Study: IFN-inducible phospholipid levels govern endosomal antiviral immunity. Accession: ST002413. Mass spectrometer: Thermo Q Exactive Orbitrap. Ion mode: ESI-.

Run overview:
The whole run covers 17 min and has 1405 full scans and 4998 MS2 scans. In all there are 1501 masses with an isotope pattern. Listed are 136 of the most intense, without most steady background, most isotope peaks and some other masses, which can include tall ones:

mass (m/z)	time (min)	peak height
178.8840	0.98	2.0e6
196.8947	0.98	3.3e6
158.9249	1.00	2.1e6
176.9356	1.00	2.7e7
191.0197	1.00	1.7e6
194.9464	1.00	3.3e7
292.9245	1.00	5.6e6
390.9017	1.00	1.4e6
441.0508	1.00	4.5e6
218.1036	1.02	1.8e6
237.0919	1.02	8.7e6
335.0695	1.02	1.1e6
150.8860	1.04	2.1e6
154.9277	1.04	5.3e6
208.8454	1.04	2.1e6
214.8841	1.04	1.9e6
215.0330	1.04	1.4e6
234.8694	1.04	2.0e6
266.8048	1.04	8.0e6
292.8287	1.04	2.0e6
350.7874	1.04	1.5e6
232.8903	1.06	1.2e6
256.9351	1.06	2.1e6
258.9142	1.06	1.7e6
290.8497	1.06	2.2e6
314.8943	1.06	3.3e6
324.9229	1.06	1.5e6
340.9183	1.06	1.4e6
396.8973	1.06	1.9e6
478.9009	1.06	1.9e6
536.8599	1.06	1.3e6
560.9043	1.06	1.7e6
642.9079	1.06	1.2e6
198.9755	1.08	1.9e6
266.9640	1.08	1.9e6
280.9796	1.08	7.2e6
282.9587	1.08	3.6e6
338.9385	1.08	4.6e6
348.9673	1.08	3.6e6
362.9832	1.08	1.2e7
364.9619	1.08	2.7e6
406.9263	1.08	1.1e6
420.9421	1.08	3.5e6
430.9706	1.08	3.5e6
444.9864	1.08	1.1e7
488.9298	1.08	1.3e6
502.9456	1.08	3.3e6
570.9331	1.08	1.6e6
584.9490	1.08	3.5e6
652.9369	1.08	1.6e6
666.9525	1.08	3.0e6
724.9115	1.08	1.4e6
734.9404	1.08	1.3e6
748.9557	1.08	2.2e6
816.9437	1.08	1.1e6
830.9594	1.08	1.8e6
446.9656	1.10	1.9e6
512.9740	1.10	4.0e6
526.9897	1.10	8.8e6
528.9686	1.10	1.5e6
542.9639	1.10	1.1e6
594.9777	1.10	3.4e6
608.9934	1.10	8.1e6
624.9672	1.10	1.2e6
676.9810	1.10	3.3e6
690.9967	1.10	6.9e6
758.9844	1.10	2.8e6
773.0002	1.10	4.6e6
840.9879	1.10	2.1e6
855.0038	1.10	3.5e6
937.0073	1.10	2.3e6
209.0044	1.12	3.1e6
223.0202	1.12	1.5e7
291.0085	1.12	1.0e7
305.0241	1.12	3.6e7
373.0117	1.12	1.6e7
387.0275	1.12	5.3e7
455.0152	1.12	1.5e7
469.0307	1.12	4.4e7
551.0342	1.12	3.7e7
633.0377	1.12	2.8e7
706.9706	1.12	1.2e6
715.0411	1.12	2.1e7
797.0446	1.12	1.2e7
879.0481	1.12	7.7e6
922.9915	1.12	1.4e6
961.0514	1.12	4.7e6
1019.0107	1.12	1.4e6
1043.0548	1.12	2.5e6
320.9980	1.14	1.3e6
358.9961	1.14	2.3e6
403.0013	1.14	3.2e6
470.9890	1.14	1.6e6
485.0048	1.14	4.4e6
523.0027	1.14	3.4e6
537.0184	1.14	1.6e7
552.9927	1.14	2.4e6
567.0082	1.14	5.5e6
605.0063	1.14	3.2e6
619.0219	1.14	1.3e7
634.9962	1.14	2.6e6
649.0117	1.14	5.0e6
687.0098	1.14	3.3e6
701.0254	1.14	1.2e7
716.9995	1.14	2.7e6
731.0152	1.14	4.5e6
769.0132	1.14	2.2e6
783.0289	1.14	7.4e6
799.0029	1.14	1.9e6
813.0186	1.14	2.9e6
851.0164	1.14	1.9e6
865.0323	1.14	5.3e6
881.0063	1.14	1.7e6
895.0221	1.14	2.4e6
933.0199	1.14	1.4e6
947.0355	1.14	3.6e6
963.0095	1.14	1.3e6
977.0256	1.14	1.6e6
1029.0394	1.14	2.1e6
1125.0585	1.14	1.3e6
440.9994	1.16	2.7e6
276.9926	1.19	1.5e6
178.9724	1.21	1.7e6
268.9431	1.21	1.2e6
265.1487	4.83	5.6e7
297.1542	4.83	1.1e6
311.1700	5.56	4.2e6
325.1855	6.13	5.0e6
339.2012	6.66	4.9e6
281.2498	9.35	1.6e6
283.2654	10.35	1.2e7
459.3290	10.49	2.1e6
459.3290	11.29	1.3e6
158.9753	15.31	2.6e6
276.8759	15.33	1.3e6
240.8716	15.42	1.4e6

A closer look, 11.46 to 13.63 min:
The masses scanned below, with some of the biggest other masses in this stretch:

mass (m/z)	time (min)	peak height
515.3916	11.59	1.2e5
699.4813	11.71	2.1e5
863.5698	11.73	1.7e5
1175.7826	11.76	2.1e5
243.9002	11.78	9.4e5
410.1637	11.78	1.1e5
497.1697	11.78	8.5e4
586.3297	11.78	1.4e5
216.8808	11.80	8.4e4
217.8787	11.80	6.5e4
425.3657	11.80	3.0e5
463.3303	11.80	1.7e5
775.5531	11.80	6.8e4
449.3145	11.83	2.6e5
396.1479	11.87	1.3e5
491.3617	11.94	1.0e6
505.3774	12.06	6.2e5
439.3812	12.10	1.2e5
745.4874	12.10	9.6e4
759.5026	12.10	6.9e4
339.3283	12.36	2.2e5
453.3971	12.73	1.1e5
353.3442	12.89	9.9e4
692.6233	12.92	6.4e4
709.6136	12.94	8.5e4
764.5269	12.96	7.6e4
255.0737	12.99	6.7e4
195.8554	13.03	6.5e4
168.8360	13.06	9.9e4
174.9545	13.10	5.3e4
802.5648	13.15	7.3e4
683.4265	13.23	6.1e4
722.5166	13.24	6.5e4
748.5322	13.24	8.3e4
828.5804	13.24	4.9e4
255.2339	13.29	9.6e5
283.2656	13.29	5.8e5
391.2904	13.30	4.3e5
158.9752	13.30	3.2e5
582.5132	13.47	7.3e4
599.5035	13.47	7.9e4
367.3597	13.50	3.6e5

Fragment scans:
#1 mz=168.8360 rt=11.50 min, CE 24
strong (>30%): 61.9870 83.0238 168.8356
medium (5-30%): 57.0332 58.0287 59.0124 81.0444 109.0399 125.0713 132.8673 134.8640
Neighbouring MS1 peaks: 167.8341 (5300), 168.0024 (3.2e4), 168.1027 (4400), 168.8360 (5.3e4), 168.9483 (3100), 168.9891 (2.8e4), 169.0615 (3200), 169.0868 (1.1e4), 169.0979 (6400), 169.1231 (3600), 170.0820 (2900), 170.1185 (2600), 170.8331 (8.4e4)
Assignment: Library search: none. No formula scored well. The spectrum may be mixed.

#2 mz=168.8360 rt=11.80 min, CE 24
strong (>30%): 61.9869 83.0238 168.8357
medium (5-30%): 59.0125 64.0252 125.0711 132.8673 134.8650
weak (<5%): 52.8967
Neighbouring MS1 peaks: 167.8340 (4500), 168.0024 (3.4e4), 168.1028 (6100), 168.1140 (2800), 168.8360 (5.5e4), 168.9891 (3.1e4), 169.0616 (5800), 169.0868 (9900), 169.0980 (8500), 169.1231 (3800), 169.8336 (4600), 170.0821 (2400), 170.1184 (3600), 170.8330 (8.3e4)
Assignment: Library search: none. No formula scored well. The spectrum may be mixed.

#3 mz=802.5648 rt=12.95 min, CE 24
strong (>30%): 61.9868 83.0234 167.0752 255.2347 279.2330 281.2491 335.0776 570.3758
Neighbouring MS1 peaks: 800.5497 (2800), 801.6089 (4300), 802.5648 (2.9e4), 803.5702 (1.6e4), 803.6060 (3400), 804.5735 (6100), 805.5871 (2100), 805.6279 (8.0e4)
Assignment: Ion formula probably C43H81NO10P-.
Peak assignments: 255.2347: C16H31O2-; 279.2330: C18H31O2-; 281.2491: C18H33O2-; 570.3758: C27H57NO9P-

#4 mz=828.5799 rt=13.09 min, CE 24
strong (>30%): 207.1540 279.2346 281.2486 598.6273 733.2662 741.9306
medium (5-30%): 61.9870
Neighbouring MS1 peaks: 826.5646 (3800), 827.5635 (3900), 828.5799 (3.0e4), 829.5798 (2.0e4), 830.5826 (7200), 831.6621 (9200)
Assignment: Ion formula probably C45H83NO10P-.
Peak assignments: 279.2346: C18H31O2-; 281.2486: C18H33O2-; 598.6273: C42H80N-

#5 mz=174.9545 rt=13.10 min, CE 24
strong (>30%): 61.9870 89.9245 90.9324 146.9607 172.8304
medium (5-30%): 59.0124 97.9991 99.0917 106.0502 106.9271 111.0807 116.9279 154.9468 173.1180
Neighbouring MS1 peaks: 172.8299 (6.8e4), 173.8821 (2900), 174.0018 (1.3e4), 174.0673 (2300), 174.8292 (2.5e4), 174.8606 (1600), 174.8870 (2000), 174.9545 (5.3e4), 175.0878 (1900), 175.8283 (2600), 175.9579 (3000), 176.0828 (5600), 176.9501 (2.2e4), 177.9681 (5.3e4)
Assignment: Reads as inorganic or metal-containing ion.

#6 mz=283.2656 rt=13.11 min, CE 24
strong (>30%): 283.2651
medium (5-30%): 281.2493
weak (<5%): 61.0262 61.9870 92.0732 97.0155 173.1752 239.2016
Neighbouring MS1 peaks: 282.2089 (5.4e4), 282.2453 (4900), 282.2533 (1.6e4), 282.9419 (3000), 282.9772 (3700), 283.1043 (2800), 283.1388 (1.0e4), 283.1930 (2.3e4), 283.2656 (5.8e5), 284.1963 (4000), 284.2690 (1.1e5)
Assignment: Ion formula C18H35O2-; adduct and structure open.

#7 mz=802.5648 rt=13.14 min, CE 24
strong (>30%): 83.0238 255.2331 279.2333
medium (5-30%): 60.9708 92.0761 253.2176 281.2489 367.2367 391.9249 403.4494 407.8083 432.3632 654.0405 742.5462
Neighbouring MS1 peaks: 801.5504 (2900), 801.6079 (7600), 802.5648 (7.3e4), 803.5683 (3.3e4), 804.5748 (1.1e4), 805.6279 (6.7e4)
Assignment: phosphatidylcholine; PC 34:2; C42H80NO8P; [M+HCOO]-.
Peak assignments: 253.2176: C16H29O2-; 255.2331: C16H31O2-; 279.2333: C18H31O2-; 281.2489: C18H33O2-

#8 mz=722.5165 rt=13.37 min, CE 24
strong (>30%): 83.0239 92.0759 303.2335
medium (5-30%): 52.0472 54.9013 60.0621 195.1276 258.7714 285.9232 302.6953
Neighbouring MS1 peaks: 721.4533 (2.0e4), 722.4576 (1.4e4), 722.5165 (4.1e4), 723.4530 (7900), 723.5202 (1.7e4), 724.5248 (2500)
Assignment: Ion formula C41H73NO7P-; adduct and structure open.

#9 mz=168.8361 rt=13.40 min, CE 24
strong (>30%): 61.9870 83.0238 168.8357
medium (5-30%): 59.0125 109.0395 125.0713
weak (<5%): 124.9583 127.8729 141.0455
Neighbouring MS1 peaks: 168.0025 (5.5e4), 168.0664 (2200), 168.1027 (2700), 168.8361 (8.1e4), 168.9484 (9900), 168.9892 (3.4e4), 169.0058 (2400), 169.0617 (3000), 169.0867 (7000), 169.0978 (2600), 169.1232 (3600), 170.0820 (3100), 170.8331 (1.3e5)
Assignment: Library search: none. No formula scored well.

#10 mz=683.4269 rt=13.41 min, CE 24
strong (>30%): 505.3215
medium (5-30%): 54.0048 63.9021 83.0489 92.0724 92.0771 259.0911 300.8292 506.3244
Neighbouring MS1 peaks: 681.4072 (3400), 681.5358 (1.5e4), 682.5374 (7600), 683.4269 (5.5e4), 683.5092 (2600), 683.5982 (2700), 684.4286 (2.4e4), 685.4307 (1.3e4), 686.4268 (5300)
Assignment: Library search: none. Candidate ion formulas, none certain: C32H64N2O11P-, score 0.09.

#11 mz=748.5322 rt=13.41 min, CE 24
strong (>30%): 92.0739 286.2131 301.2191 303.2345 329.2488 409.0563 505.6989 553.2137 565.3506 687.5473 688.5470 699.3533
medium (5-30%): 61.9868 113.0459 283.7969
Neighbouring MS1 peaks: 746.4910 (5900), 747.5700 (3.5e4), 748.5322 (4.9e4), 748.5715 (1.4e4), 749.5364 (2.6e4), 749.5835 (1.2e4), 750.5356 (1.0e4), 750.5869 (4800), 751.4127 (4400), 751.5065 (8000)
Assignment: Ion formula C43H75NO7P-; adduct and structure open. A better scan would help confirm this.

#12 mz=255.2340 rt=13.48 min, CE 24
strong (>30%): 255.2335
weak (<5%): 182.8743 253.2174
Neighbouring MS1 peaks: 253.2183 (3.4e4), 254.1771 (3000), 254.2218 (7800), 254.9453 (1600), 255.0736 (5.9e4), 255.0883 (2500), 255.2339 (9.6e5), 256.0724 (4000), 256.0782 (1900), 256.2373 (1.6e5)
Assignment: Ion formula probably C16H31O2-. A better scan would help confirm this.

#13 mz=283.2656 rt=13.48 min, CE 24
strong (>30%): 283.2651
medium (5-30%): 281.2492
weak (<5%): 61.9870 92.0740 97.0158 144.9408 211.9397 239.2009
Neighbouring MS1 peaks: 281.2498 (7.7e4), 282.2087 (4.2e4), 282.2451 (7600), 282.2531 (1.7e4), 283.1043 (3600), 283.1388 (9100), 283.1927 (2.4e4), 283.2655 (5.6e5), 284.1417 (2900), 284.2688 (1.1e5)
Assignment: Ion formula C18H35O2-; adduct and structure open.

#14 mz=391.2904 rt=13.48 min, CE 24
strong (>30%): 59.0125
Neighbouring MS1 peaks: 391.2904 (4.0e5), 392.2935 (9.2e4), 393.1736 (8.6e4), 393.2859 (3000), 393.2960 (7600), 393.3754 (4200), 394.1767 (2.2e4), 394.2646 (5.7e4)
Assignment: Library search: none. Candidate ion formulas, none certain: C21H43O4S-, score 0.15.

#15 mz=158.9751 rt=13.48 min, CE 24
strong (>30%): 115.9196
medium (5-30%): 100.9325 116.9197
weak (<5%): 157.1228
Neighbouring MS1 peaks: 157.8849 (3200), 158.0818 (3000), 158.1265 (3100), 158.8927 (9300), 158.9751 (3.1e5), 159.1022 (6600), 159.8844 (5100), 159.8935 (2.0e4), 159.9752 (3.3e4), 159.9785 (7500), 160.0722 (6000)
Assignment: Reads as inorganic or metal-containing ion.

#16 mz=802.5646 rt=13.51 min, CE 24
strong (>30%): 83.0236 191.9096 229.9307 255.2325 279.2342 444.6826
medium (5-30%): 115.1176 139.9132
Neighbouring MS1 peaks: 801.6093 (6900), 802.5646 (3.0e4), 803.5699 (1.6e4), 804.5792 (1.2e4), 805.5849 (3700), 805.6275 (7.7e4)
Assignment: Likely the lipid PC 34:2 (C42H80NO8P, [M+HCOO]-).

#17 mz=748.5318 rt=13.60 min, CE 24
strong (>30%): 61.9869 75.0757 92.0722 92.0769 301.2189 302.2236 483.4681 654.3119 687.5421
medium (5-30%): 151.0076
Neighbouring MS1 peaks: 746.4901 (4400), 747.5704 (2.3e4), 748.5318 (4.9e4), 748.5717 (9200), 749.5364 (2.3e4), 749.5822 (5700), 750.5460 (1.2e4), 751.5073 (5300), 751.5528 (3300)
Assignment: Ion formula C43H75NO7P-; adduct and structure open. A better scan would help confirm this.
Peak assignments: 92.0722: C3H10NO2-; 301.2189: C20H29O2-

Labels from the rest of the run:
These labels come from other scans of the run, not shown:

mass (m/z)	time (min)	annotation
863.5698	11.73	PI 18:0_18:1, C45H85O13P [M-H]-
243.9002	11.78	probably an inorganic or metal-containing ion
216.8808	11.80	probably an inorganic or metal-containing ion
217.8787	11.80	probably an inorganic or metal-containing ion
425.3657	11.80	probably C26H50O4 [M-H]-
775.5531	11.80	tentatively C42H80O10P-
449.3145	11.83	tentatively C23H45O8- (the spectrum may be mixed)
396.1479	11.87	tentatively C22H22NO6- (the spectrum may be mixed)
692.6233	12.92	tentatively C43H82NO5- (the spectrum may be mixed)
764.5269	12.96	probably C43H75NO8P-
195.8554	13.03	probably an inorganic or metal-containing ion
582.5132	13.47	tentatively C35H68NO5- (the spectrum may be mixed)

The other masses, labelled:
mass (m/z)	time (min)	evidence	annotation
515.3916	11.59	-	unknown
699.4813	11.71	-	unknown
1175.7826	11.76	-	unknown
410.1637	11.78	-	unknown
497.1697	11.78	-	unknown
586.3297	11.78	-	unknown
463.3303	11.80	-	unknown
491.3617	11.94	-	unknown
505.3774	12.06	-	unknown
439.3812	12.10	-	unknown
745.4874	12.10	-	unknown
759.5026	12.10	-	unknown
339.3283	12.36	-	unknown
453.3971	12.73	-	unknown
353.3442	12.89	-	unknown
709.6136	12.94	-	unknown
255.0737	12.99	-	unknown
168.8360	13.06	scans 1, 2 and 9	unknown
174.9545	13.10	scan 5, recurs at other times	probably an inorganic or metal-containing ion (perhaps background, or a peak's tail)
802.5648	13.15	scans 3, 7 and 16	PC 34:2, C42H80NO8P [M+HCOO]-
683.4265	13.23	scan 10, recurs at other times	unknown (perhaps background, or a peak's tail)
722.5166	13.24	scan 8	probably C41H73NO7P-
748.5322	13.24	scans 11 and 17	probably C43H75NO7P-
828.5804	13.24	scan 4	tentatively C45H83NO10P-
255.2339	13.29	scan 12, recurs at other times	tentatively C16H31O2- (perhaps background, or a peak's tail)
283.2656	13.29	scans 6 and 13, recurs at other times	probably C18H35O2- (perhaps background, or a peak's tail)
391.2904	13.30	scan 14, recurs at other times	unknown (perhaps background, or a peak's tail)
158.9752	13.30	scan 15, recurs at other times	probably an inorganic or metal-containing ion (perhaps background, or a peak's tail)
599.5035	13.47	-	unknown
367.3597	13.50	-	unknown